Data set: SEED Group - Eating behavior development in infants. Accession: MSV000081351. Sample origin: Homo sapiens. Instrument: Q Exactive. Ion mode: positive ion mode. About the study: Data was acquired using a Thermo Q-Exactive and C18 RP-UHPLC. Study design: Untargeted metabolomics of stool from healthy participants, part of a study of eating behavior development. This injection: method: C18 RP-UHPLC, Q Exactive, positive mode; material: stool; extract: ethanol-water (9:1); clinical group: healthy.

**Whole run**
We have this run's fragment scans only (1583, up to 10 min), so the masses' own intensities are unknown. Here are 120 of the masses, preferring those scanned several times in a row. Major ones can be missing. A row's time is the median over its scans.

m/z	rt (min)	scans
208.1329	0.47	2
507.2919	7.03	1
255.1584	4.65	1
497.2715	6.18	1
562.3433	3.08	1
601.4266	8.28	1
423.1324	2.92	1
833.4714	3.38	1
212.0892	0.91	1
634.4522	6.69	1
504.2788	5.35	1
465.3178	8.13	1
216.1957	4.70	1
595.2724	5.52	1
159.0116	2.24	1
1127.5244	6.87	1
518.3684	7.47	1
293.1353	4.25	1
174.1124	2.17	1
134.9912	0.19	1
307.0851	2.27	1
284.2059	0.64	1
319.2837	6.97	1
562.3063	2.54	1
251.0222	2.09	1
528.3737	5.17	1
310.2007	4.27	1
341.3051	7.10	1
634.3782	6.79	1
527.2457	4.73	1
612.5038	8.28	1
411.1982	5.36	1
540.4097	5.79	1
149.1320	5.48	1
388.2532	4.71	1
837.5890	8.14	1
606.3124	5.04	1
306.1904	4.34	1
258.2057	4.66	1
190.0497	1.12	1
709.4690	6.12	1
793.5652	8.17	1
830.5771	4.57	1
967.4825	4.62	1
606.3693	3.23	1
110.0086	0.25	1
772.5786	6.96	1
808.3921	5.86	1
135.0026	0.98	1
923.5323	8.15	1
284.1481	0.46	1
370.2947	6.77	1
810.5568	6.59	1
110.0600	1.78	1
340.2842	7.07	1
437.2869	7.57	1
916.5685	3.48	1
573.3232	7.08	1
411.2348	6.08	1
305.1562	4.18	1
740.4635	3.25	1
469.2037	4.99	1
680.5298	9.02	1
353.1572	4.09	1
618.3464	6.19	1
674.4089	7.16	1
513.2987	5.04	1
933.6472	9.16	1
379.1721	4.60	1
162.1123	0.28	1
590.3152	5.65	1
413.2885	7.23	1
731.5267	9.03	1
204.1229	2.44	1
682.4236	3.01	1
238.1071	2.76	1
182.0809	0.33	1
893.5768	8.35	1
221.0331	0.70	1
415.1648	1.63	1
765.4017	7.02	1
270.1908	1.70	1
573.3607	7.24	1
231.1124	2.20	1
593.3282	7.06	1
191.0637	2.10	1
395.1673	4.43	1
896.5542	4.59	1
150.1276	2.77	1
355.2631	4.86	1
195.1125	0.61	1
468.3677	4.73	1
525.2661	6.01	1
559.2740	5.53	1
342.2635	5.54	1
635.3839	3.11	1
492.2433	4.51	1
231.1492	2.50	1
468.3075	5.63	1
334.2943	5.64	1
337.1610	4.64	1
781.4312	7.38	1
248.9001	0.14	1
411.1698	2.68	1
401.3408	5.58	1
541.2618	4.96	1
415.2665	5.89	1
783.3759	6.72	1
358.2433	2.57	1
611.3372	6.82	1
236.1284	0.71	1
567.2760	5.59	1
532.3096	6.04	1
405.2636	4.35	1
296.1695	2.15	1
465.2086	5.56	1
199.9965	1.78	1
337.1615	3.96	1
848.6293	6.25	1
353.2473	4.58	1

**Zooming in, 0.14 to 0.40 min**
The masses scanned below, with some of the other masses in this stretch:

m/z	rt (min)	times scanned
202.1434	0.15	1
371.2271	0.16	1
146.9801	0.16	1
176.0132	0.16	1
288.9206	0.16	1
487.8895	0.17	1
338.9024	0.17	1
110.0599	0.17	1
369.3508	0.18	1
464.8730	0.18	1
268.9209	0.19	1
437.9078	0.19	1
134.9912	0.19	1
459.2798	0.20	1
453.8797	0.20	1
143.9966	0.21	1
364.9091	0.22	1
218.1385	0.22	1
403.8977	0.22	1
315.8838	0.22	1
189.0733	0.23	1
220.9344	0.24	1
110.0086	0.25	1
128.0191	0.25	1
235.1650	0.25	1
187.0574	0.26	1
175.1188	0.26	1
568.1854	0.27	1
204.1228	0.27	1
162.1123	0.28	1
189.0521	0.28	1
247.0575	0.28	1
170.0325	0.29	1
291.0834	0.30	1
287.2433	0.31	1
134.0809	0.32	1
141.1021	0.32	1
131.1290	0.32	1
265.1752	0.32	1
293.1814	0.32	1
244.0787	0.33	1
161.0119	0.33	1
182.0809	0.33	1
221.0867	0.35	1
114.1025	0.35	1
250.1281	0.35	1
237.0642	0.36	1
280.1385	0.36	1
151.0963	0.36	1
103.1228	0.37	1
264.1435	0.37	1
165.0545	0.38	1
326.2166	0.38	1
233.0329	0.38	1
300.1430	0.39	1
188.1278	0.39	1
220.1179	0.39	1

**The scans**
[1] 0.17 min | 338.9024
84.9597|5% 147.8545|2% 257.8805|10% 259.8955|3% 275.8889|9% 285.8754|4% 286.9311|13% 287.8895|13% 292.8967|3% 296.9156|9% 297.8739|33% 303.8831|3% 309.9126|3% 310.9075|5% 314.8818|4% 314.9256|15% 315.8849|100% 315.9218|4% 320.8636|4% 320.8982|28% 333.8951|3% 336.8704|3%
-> Likely inorganic or metal-containing ion.

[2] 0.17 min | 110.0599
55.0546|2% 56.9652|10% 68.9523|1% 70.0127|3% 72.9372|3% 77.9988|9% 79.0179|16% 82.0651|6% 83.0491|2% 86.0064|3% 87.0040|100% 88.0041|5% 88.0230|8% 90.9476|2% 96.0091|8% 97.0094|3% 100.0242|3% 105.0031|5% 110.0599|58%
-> Tentative composition C6H8NO+. This scan alone may not settle the call. Much of the strong signal is not assigned to this ion.

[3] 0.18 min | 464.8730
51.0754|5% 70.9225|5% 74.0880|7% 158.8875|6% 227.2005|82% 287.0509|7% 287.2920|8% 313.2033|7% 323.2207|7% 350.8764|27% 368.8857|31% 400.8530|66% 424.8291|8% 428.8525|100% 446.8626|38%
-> Likely inorganic or metal-containing ion.

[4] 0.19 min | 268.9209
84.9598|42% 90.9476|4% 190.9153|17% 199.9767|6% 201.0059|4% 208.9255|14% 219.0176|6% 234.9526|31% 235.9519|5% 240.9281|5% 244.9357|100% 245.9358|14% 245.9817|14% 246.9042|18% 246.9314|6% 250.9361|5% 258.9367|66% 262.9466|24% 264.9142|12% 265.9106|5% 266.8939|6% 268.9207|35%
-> Likely inorganic or metal-containing ion.

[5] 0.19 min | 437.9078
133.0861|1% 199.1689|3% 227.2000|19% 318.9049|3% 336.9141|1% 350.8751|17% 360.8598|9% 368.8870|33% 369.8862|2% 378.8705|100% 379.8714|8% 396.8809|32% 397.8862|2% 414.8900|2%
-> Likely inorganic or metal-containing ion.

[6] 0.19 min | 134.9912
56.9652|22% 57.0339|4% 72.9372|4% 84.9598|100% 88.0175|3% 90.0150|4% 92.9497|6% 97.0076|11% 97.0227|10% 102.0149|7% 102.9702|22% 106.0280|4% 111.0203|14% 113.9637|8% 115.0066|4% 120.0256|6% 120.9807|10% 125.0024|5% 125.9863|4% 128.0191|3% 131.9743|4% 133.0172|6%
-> Likely inorganic or metal-containing ion. This scan alone may not settle the call.

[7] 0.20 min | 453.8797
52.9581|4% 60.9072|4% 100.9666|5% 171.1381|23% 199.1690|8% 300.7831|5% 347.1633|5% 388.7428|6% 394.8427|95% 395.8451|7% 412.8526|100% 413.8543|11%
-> Likely inorganic or metal-containing ion.

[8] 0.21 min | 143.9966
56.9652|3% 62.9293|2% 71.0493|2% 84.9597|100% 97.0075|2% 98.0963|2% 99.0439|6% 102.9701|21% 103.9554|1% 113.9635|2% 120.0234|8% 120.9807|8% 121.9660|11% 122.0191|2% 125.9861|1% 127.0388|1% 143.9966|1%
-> Likely inorganic or metal-containing ion.

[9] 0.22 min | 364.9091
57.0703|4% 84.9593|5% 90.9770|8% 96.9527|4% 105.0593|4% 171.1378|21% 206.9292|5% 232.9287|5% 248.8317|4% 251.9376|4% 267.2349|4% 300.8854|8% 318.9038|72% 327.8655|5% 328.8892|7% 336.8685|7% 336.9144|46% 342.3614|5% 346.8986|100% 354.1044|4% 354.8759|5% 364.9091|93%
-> Likely inorganic or metal-containing ion.

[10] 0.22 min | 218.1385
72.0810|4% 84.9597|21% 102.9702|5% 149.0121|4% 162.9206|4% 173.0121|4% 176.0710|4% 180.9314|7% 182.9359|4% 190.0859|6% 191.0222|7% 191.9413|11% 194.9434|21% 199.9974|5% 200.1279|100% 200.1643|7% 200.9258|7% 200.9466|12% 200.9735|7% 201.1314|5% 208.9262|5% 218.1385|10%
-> Tentative composition C10H20NO4+.
Fragment ions: 200.1279 C10H18NO3+ (H2O lost); 218.1385 C10H20NO4+ precursor

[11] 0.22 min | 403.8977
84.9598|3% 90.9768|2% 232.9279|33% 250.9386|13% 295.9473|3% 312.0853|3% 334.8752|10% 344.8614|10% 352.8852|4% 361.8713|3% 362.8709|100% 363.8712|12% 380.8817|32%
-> Likely inorganic or metal-containing ion.

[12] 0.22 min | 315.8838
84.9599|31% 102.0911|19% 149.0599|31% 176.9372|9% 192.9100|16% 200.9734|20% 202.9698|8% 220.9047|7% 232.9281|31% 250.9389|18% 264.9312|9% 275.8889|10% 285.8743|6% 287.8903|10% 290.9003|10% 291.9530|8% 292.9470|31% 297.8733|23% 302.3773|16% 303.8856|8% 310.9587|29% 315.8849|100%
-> Likely inorganic or metal-containing ion.

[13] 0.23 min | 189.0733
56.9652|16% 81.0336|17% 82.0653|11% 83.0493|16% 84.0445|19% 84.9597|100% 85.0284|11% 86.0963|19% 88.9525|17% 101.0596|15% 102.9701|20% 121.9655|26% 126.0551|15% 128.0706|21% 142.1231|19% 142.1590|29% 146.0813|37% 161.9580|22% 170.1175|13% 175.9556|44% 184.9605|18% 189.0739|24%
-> Small ions: 84.0445 C4H6NO+, 82.0653 C5H8N+. Often a marker: 84.0445 (glutamate or glutamine fragment); isomers are possible.

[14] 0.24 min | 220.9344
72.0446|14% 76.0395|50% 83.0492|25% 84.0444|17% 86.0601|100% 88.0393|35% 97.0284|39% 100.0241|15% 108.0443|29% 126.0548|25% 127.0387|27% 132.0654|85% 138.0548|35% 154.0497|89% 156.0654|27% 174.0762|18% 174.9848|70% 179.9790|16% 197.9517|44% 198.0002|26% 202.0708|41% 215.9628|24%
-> Likely inorganic or metal-containing ion. This scan alone may not settle the call.

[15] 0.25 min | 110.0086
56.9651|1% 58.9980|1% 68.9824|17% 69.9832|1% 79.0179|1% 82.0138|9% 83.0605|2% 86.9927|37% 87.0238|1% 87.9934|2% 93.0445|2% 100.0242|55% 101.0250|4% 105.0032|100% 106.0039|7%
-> Probably not a sample metabolite as such: magnesium adduct ion, MgC3H4NO2+.

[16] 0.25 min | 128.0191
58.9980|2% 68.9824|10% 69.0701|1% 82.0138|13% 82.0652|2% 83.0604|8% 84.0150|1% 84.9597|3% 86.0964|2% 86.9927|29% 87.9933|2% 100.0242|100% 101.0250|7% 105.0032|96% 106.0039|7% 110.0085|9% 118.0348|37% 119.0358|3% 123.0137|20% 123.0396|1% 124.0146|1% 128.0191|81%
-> Probably not a sample metabolite as such: magnesium adduct ion, MgC3H6NO3+.

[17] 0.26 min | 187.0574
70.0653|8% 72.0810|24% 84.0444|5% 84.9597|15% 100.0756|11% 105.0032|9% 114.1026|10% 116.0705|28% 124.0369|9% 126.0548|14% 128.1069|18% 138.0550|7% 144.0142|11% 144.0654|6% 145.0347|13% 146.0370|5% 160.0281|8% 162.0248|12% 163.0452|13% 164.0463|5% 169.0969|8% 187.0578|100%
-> Small ions: 84.0444 C4H6NO+. Often a marker: 84.0444 (glutamate or glutamine fragment); isomers are possible.

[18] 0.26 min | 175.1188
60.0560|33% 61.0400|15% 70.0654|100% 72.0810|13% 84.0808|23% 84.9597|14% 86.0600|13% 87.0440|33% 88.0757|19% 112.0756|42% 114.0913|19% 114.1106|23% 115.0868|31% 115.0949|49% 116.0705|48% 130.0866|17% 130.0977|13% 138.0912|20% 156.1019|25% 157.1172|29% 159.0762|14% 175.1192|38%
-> The ion is C6H15N4O2+. Class: Carboxylic acids and derivatives. May be an in-source fragment.
Fragment ions: 70.0654 C4H8N+; 72.0810 C4H10N+; 84.0808 C5H10N+ (CH5N3O2 lost); 86.0600 C4H8NO+ (C2H7N3O lost); 87.0440 C4H7O2+ (C2H8N4 lost); 88.0757 C4H10NO+ (C2H5N3O lost); 115.0868 C5H11N2O+ (CH4N2O lost); 116.0705 C5H10NO2+ (CH5N3 lost); 130.0977 C5H12N3O+ (CH3NO lost); 175.1192 C6H15N4O2+ precursor

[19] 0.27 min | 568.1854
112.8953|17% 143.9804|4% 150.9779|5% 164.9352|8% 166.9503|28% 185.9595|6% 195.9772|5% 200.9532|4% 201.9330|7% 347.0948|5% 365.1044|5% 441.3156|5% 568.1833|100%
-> The ion is C20H35NNaO16+. This scan alone may not settle the call.

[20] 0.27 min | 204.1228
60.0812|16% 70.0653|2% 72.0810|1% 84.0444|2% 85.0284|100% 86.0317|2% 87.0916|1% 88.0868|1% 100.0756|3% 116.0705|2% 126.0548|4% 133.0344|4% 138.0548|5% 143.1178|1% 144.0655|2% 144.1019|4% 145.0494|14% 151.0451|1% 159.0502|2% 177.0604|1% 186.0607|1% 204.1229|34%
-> Acetylcarnitine, C9H18NO4, [M]+, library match (level 2). SMILES C(C(CC(=O)O)OC(C)=O)[N+](C)(C)C.
Fragment ions: 60.0812 C3H10N+ protonated trimethylamine; 85.0284 C4H5O2+ acylcarnitine marker; 144.1019 C7H14NO2+ (C2H4O2 lost); 145.0494 C6H9O4+ (piece *CC(CC(=O)O)OC(C)=O); 204.1229 C9H18NO4+ precursor

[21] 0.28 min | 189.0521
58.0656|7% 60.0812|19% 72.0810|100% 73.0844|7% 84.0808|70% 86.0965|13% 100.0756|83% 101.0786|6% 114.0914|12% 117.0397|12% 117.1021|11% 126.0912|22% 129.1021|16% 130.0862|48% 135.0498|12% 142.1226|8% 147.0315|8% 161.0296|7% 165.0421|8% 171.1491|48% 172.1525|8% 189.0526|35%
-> Small ions: 100.0756 C5H10NO+, 84.0808 C5H10N+, 72.0810 C4H10N+, 60.0812 C3H10N+, 58.0656 C3H8N+. Often a marker: 84.0808 (lysine or pipecolate immonium); isomers are possible.

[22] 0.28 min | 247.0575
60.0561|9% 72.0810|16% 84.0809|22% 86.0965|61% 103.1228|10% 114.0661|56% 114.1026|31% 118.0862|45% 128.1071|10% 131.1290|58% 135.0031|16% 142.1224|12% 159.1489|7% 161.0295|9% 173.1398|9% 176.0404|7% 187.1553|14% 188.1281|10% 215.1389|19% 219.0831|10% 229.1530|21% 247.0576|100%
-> Small ions: 118.0862 C5H12NO2+, 114.1026 C5H12N3+, 114.0661 C4H8N3O+, 86.0965 C5H12N+, 84.0809 C5H10N+, 72.0810 C4H10N+. Often a marker: 86.0965 (leucine or isoleucine immonium), 84.0809 (lysine or pipecolate immonium); isomers are possible.

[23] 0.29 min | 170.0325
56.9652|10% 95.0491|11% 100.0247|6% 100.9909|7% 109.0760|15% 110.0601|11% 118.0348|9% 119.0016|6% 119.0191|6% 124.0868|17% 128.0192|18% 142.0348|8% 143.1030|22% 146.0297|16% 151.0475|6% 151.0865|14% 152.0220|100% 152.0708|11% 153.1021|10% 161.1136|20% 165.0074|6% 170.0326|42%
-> Tentative composition C4H9KN3O2+. This ion alone may not settle the call.

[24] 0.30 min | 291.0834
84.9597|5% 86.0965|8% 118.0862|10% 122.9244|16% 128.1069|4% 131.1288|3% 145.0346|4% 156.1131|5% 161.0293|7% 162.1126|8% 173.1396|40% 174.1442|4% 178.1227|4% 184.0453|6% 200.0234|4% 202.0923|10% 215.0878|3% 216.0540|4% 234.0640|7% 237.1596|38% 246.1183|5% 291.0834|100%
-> Small ions: 156.1131 C7H14N3O+, 131.1288 C5H15N4+, 128.1069 C7H14NO+, 118.0862 C5H12NO2+, 86.0965 C5H12N+. Often a marker: 86.0965 (leucine or isoleucine immonium); isomers are possible.

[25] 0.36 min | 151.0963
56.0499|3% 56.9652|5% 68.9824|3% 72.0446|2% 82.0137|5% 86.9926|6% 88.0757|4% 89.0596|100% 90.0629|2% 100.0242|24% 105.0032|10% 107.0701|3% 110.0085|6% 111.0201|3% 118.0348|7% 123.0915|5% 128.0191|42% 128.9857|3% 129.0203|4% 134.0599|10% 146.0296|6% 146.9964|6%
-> Likely Triethylene glycol, OCCOCCOCCO (C6H14O4, [M+H]+). Class: Organooxygen compounds.
Fragment ions: 89.0596 C4H9O2+ (piece *CCOCCO)
Candidates for C6H14O4 [M+H]+, with the chance of each: 0.77 Triethylene glycol, OCCOCCOCCO; 0.23 something else

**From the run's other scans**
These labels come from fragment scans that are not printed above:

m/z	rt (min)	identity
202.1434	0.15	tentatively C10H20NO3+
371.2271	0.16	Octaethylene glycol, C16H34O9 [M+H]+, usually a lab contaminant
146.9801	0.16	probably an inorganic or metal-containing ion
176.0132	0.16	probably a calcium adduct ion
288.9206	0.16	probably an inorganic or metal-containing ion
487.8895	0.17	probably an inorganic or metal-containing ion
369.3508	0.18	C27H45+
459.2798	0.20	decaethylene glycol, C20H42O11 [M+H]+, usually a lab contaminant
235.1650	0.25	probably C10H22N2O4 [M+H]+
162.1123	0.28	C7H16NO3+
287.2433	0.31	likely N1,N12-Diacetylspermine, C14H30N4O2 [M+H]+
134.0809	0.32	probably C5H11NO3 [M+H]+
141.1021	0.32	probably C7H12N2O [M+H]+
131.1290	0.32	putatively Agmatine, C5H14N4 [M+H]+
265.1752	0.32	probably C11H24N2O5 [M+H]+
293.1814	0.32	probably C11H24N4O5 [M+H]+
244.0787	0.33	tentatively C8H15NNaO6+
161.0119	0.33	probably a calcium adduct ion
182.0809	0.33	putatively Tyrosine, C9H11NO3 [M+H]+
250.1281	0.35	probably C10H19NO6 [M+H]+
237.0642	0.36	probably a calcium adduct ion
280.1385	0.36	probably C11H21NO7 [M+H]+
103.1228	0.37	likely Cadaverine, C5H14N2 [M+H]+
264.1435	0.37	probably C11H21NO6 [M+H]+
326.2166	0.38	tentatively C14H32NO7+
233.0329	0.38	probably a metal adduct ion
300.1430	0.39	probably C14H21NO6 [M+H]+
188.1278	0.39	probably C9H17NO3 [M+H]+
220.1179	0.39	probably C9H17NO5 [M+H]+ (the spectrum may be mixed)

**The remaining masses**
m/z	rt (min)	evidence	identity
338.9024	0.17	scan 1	probably an inorganic or metal-containing ion
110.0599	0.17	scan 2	tentatively C6H8NO+ (the spectrum may be mixed)
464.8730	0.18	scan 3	probably an inorganic or metal-containing ion
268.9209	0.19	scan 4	probably an inorganic or metal-containing ion
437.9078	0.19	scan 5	probably an inorganic or metal-containing ion
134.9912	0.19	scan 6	probably an inorganic or metal-containing ion
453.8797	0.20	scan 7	probably an inorganic or metal-containing ion
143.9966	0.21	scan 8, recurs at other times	probably an inorganic or metal-containing ion (perhaps background, or a peak's tail)
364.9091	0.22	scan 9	probably an inorganic or metal-containing ion
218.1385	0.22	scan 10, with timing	probably [M+H-NH3]+ of the molecule that gives 235.1650 (C10H22N2O4)
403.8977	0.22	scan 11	probably an inorganic or metal-containing ion
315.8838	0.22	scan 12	probably an inorganic or metal-containing ion
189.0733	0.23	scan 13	unassigned
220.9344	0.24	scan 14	probably an inorganic or metal-containing ion
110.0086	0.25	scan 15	probably a magnesium adduct ion
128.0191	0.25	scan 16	probably a magnesium adduct ion
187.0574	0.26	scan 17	unassigned
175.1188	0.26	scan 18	C6H15N4O2+
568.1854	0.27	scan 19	probably C20H35NNaO16+
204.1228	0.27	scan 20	putatively Acetylcarnitine, C9H18NO4 [M]+
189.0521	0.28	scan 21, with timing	probably [M+K]+ of the molecule that gives 151.0963 (likely Triethylene glycol), usually a lab contaminant
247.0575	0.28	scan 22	unassigned
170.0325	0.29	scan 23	tentatively C4H9KN3O2+
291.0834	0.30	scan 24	unassigned
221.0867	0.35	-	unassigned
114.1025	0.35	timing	probably [M+H-NH3]+ of the molecule that gives 131.1290 (putatively Agmatine)
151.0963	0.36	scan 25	likely Triethylene glycol, C6H14O4 [M+H]+, usually a lab contaminant
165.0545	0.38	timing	probably [M+H-NH3]+ of the molecule that gives 182.0809 (putatively Tyrosine)

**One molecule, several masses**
- At 0.25 min, 2 masses probably come from one molecule, C10H22N2O4: 235.1650 [M+H]+ and 218.1385 [M+H-NH3]+.
- At 0.32 min, 2 masses probably come from one molecule, putatively Agmatine (C5H14N4): 131.1290 [M+H]+ and 114.1025 [M+H-NH3]+.
- At 0.33 min, 2 masses probably come from one molecule, putatively Tyrosine (C9H11NO3): 182.0809 [M+H]+ and 165.0545 [M+H-NH3]+.
- At 0.36 min, 2 masses probably come from one molecule, likely Triethylene glycol (C6H14O4), usually a lab contaminant: 151.0963 [M+H]+ and 189.0521 [M+K]+.